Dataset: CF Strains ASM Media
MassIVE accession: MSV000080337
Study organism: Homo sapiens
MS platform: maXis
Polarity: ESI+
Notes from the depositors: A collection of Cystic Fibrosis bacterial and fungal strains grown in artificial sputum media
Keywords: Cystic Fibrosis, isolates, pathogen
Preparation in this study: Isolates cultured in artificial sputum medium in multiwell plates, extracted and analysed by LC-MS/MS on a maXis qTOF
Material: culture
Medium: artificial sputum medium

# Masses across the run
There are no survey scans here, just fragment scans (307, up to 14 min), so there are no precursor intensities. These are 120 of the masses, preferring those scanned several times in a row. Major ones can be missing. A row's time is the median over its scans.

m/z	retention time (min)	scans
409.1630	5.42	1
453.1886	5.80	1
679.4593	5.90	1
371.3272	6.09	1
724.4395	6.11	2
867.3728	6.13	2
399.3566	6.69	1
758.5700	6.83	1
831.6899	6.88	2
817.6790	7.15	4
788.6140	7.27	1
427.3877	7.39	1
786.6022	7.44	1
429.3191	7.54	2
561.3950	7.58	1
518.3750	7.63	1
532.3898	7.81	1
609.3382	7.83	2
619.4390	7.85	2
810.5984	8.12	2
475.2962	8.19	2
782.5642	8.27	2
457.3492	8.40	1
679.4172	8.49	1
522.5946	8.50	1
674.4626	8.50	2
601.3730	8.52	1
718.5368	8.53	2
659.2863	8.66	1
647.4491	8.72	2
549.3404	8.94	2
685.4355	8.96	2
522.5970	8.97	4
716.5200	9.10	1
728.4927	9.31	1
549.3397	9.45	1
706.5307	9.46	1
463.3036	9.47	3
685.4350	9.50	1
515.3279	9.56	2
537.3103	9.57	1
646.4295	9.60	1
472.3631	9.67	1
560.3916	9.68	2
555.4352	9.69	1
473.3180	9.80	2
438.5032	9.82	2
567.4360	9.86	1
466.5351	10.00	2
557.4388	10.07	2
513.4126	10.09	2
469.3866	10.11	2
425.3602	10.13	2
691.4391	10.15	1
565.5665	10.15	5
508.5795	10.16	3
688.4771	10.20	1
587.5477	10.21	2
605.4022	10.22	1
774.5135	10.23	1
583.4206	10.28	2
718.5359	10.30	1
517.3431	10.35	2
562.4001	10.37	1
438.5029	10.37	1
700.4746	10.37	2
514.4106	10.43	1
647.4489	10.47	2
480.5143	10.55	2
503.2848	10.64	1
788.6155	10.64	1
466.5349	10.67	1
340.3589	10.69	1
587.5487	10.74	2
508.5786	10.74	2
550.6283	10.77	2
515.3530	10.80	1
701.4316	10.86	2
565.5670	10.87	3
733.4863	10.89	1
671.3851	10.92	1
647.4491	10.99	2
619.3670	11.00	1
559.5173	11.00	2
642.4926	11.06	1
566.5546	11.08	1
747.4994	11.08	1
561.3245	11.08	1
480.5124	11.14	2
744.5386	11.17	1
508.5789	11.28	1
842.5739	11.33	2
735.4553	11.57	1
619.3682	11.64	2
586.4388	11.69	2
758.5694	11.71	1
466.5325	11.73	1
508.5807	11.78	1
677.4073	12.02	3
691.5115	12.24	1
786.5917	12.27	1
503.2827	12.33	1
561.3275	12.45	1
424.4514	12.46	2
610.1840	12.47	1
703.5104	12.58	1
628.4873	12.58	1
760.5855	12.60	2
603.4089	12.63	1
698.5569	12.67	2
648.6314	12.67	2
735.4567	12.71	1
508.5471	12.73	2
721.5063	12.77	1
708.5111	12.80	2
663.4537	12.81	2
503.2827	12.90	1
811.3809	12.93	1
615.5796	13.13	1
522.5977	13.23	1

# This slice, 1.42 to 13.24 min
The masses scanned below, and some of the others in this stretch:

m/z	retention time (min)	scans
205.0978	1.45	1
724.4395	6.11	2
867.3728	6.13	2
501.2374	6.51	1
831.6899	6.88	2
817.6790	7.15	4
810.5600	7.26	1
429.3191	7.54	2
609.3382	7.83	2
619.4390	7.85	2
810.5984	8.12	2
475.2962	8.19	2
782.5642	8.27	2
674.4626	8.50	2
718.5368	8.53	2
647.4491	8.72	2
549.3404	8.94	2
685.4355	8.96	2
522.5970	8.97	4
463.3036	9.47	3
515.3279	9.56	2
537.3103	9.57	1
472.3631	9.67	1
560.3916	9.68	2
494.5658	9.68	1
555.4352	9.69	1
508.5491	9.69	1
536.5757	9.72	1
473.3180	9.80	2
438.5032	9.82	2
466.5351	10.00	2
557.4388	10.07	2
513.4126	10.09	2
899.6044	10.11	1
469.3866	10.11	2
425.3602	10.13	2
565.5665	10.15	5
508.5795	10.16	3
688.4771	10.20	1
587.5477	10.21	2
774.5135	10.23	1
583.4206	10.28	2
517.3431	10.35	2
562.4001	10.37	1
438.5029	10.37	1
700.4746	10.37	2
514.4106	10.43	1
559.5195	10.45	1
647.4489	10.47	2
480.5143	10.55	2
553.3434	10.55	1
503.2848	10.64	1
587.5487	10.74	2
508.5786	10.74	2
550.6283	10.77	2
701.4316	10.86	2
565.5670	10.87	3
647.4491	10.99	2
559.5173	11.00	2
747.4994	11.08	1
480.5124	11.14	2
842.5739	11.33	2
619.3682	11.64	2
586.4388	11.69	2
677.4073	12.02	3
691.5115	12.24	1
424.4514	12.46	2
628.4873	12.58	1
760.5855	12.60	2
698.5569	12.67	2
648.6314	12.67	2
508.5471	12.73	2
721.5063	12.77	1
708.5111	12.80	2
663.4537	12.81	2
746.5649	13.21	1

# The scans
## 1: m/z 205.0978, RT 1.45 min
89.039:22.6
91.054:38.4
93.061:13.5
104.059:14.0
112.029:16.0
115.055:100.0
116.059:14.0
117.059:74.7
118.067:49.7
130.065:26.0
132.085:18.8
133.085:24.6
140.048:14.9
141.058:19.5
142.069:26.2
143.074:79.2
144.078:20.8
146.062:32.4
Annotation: Mass differences fit C2H5NO2 to 130.065. By mass alone: 130.065 C9H8N+, 115.055 C9H7+, 91.054 C7H7+, 89.039 C7H5+. Often a marker: 130.065 (indole methylene), 91.054 (benzyl or tropylium); isomers are possible. Formula: undetermined. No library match.

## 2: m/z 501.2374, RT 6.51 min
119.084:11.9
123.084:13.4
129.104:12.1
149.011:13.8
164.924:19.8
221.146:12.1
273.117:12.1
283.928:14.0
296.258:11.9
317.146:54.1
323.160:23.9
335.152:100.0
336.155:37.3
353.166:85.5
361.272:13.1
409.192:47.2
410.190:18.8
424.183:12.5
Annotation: Formula: undetermined. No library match.

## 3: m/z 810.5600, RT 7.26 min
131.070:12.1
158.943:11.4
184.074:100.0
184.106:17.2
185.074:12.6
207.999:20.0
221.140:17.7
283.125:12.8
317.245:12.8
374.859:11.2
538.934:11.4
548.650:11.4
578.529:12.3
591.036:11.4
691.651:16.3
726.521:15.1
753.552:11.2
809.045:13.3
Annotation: Ion formula probably C45H81NO9P+. This scan alone may not settle the call.
Peaks: 131.070 C6H11O3+ | 184.074 C5H15NO4P+ | 207.999 C5H7NO6P+ | 317.245 C21H33O2+ | 726.521 C44H73NO5P+

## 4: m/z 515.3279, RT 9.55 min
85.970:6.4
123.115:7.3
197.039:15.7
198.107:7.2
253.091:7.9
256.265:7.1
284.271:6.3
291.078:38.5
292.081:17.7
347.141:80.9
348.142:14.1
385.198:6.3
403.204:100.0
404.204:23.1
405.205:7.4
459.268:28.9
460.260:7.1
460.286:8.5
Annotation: Likely formula C31H47O4P ([M+H]+, ion C31H48O4P+).
Ranked candidates for C31H47O4P [M+H]+: CC(=O)CP(=O)(Oc1ccc(C(C)(C)C)cc1C(C)(C)C)Oc1ccc(C(C)(C)C)cc1C(C)(C)C (in silico) 6% | CC(C)(C)c1cc2c(c(C(C)(C)C)c1)OP(=O)(O)Oc1c(cc(C(C)(C)C)cc1C(C)(C)C)CCC2 6% | none of these 88%
Peaks: 291.078 C15H16O4P+ | 347.141 C19H24O4P+ | 403.204 C23H32O4P+ | 459.268 C27H40O4P+ loss of C4H8

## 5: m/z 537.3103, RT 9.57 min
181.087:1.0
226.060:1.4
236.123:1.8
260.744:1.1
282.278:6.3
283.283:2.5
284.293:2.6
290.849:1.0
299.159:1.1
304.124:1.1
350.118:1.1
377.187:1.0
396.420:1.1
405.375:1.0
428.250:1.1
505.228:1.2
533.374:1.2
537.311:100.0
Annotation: Appears at about the same time as scan 4, and together they fit one molecule, C31H47O4P, as [M+H]+ there and [M+Na]+ here. So this ion is probably C31H47NaO4P+.

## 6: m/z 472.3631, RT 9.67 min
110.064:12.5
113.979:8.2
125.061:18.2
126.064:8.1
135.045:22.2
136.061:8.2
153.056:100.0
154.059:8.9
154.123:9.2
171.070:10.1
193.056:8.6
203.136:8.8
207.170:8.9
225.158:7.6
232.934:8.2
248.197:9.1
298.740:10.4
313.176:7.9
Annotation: Ion formula probably C26H50NO6+.
Ranked candidates for C26H46O6 [M+NH4]+: CCCCCCCCCCCCCCCCCC(=O)OC1C=C(C(=O)OC)CC(O)C1O 11% | CCCCCCCCCCCCCCCCCC(=O)OC1CC(C(=O)OC)=CC(O)C1O 5% | CCCCCCCCCCCCCCCCCC(=O)OC1C(O)C=C(C(=O)OC)CC1O 4% | none of these 80%
Peaks: 125.061 C7H9O2+ | 135.045 C8H7O2+ | 153.056 C8H9O3+ | 154.123 C9H16NO+

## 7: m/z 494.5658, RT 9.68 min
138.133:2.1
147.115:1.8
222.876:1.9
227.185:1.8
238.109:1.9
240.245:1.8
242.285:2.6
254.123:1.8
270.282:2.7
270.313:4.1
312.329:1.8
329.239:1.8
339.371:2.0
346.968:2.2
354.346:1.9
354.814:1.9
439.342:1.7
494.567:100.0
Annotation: Ion formula probably C34H72N+.

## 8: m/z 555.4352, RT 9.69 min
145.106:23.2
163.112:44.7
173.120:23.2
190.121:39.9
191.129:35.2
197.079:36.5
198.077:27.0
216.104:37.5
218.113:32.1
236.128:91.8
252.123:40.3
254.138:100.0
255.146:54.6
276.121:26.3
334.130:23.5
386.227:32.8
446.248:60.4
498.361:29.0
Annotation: Likely formula C31H55NO6 ([M+NH4]+, ion C31H59N2O6+). Another ion of the same compound would help confirm this.
Peaks: 163.112 C11H15O+ | 191.129 C9H19O4+ | 198.077 C9H12NO4+ | 216.104 C13H14NO2+ | 236.128 C13H18NO3+ | 252.123 C13H18NO4+ | 254.138 C13H20NO4+ | 276.121 C15H18NO4+

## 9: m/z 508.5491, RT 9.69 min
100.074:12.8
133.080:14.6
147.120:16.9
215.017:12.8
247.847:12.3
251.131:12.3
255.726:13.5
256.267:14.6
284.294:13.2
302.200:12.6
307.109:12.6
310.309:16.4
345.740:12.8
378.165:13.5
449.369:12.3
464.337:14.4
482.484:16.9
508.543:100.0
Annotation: Ion formula probably C34H70NO+. This scan alone may not settle the call.

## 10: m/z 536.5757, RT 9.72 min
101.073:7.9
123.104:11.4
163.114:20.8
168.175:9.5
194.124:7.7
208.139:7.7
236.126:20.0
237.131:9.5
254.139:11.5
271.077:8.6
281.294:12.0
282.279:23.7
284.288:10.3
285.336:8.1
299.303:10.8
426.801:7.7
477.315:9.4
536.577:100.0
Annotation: Ion formula probably C36H74NO+. This scan alone may not settle the call.

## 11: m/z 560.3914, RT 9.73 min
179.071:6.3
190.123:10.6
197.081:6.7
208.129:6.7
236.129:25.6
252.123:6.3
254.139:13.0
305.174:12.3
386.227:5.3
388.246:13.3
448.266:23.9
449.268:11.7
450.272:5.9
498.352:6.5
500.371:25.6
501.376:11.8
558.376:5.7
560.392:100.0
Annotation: Appears at about the same time as scan 8, and together they fit one molecule, C31H55NO6, as [M+NH4]+ there and [M+Na]+ here. The ion is then C31H55NNaO6+.
Peaks: 179.071 C10H11O3+ | 190.123 C12H16NO+ | 197.081 C10H13O4+ | 236.129 C13H18NO3+ | 254.139 C13H20NO4+ | 388.246 C21H35NNaO4+ | 448.266 C23H39NNaO6+ | 498.352 C29H49NNaO4+ loss of C2H6O2 | 500.371 C29H51NNaO4+ loss of C2H4O2 | 560.392 C31H55NNaO6+ precursor

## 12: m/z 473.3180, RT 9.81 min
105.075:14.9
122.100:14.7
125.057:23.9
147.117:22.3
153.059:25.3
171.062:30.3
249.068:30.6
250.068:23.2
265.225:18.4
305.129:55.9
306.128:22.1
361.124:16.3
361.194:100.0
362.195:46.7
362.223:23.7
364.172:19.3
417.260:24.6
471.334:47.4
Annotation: Ion formula C29H46O3P+; adduct and structure open. This scan alone may not settle the call. Much of the strong signal is not assigned to this ion.

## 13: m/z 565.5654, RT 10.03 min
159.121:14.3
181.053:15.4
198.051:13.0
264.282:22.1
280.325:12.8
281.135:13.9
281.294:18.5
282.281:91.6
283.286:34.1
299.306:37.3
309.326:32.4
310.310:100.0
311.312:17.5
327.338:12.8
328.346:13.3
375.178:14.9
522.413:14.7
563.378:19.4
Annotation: Ion formula probably C36H73N2O2+.
Ranked candidates for C36H72N2O2 [M+H]+: N-[2-(hexadecanoylamino)ethyl]octadecanamide, CCCCCCCCCCCCCCCCCC(=O)NCCNC(=O)CCCCCCCCCCCCCCC 36% | N-[4-(hexadecanoylamino)butyl]hexadecanamide, CCCCCCCCCCCCCCCC(=O)NCCCCNC(=O)CCCCCCCCCCCCCCC 3% | none of these 61%
Peaks: 281.294 C18H37N2+ | 282.281 C18H36NO+ | 299.306 C18H39N2O+ | 309.326 C20H41N2+ | 310.310 C20H40NO+ | 327.338 C20H43N2O+

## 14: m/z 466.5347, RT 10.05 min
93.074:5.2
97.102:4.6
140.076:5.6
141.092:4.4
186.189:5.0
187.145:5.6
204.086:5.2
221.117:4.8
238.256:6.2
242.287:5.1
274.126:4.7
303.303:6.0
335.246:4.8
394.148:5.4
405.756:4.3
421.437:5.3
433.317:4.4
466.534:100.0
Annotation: Ion formula probably C32H68N+. This scan alone may not settle the call.

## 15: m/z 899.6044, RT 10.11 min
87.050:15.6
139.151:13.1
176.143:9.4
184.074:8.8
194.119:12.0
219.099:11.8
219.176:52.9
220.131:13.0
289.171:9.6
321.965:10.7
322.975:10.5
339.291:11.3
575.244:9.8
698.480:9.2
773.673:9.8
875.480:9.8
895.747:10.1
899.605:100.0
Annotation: Ion formula probably C56H83O9+. Another ion of the same compound would help confirm this.

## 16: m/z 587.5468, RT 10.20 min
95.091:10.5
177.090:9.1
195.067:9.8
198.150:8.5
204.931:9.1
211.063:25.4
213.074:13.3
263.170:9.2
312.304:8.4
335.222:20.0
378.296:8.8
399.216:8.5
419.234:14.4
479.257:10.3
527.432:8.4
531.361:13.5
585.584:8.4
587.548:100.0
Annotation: Ion formula probably C36H72N2NaO2+. Another ion of the same compound would help confirm this.

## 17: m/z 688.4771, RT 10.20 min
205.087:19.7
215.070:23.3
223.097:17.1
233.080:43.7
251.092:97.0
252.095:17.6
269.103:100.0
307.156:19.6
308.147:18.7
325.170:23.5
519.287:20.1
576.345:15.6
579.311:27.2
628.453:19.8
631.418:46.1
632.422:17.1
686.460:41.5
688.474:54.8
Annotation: Mass differences fit C2H4O2 to 628.453. Formula: undetermined. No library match.

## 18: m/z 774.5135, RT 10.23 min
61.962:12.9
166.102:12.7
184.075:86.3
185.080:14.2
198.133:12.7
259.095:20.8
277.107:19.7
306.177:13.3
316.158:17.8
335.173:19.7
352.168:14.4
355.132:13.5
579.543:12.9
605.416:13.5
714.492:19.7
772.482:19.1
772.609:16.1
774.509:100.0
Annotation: Ion formula probably C44H73NO8P+. This scan alone may not settle the call.

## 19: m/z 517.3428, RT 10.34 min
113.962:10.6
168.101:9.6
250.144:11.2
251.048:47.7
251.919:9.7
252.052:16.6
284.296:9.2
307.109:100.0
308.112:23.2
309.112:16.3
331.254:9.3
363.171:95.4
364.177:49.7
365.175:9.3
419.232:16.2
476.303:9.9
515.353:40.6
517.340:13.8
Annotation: Ranked ion formulas (unconfirmed): C33H45N2O3+ 0.10. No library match.

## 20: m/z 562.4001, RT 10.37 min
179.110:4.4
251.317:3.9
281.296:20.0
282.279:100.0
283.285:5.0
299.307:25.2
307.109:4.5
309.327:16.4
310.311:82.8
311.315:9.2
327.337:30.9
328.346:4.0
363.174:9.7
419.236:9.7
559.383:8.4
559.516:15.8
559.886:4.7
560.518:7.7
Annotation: Ion formula probably C33H57NO4P+.
Ranked candidates for C33H53O4P [M+NH4]+: bis(2,4-ditert-butylphenyl) pentyl phosphate, CCCCCOP(=O)(Oc1ccc(C(C)(C)C)cc1C(C)(C)C)Oc1ccc(C(C)(C)C)cc1C(C)(C)C 12% | none of these 88%
Peaks: 282.279 C18H36NO+ | 307.109 C16H20O4P+ | 310.311 C20H40NO+ | 363.174 C20H28O4P+ | 419.236 C24H36O4P+

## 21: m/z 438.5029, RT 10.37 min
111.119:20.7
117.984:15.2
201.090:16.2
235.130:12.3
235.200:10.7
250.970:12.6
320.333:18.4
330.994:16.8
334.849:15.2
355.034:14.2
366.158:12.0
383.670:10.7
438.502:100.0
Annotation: Ion formula probably C30H64N+. This scan alone may not settle the call.

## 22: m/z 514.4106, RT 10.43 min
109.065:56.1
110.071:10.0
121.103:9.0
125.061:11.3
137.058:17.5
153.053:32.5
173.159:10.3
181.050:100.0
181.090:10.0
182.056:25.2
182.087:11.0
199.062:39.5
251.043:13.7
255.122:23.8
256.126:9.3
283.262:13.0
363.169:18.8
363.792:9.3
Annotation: Ion formula probably C29H56NO6+.
Peaks: 109.065 C7H9O+ | 125.061 C7H9O2+ | 181.050 C9H9O4+ | 199.062 C9H11O5+ | 255.122 C13H19O5+ | 283.262 C18H35O2+

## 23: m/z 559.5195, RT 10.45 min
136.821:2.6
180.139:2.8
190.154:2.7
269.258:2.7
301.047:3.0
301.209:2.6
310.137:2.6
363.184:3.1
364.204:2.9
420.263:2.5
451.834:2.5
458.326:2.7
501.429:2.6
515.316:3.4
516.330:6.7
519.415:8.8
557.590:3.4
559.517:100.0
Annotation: Ion formula probably C34H68N2NaO2+. Another ion of the same compound would help confirm this.

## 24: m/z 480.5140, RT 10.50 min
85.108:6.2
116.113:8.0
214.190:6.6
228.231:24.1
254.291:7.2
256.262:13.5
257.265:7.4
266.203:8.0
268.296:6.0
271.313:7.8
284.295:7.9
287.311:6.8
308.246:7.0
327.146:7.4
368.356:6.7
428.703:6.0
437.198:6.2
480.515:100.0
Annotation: Ion formula probably C32H66NO+.

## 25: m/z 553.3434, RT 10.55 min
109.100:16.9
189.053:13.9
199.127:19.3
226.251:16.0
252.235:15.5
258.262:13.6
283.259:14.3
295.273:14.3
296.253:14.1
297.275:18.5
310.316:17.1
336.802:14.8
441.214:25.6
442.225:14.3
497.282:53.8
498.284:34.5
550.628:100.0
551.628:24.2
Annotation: Mass differences fit C4H8 to 497.282. Formula: undetermined. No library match.

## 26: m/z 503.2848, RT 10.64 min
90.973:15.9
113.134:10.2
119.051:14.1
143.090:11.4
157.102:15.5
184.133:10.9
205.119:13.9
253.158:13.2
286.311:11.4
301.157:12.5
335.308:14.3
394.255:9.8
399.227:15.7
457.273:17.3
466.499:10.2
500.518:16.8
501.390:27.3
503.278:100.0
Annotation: By mass alone: 157.102 C12H13+, 113.134 C8H17+. Formula: undetermined. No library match.

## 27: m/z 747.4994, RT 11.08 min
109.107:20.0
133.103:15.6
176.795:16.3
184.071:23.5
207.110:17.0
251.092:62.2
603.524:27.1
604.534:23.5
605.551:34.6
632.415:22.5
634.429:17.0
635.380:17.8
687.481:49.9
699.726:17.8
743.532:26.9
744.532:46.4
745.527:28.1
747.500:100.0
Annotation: Mass differences fit C2H4O2 to 687.481. Formula: undetermined. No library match.

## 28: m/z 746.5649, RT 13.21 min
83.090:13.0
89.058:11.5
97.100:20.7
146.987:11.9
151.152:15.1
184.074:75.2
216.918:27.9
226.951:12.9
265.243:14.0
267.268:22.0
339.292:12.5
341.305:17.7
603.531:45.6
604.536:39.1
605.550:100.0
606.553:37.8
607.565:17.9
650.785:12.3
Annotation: Ion formula probably C41H81NO8P+.
Peaks: 97.100 C7H13+ | 184.074 C5H15NO4P+ | 267.268 C18H35O+ | 341.305 C21H41O3+ | 605.550 C39H73O4+ | 607.565 C39H75O4+

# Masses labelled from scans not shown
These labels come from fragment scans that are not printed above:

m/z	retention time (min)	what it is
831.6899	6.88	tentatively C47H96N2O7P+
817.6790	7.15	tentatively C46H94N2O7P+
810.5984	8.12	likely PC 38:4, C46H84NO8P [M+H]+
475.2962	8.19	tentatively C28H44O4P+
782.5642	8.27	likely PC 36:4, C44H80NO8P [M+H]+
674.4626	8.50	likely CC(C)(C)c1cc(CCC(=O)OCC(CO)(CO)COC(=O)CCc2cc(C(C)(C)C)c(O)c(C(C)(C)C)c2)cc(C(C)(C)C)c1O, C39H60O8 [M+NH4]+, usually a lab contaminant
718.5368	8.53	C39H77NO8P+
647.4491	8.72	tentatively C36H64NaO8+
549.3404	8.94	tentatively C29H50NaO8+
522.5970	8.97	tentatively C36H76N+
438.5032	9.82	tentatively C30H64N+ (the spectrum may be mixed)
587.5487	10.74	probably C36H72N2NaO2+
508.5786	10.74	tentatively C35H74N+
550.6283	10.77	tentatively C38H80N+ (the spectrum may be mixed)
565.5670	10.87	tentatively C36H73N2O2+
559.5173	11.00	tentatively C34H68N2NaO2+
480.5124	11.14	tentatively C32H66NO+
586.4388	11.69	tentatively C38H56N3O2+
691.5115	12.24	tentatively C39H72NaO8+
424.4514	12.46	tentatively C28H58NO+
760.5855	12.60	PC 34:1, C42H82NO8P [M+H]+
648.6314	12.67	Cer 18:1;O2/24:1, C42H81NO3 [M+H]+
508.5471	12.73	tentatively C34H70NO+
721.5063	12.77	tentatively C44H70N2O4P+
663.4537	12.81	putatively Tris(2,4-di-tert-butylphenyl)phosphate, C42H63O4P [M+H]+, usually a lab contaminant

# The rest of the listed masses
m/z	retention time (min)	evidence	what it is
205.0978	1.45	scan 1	not assigned
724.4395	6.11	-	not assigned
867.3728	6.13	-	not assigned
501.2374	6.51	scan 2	not assigned
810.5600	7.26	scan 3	tentatively C45H81NO9P+
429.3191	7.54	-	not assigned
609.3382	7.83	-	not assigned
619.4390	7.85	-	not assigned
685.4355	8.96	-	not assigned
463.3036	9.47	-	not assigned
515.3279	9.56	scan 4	probably C31H47O4P [M+H]+
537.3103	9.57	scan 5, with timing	probably [M+Na]+ of the molecule that gives 515.3279 (C31H47O4P)
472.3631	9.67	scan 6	tentatively C26H50NO6+
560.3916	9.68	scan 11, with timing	probably [M+Na]+ of the molecule that gives 555.4352 (C31H55NO6)
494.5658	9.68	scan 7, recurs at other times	tentatively C34H72N+ (perhaps background, or a peak's tail)
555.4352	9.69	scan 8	probably C31H55NO6 [M+NH4]+
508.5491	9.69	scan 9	tentatively C34H70NO+
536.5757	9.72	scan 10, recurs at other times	tentatively C36H74NO+ (perhaps background, or a peak's tail)
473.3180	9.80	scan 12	probably C29H46O3P+ (the spectrum may be mixed)
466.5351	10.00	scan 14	tentatively C32H68N+
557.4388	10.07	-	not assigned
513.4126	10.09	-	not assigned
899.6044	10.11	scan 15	tentatively C56H83O9+
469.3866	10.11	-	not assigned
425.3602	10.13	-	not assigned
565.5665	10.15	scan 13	tentatively C36H73N2O2+
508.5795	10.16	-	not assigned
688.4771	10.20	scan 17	not assigned
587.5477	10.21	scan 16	tentatively C36H72N2NaO2+
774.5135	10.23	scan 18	tentatively C44H73NO8P+
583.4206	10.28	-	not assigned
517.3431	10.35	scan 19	not assigned
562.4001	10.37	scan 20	tentatively C33H57NO4P+
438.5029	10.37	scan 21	tentatively C30H64N+
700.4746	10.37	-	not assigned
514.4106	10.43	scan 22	tentatively C29H56NO6+
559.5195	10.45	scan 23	tentatively C34H68N2NaO2+
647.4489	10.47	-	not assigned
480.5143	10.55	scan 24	tentatively C32H66NO+
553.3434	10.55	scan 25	not assigned
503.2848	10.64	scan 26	not assigned
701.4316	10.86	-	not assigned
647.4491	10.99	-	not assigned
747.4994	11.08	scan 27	not assigned
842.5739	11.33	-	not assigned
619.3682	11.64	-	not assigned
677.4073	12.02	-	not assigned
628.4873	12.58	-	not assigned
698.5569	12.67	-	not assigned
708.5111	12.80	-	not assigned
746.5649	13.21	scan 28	tentatively C41H81NO8P+

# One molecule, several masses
- At 9.56 min, 2 masses probably come from one molecule, C31H47O4P: 515.3279 [M+H]+ and 537.3103 [M+Na]+.
- At 9.69 min, 2 masses probably come from one molecule, C31H55NO6: 555.4352 [M+NH4]+ and 560.3916 [M+Na]+.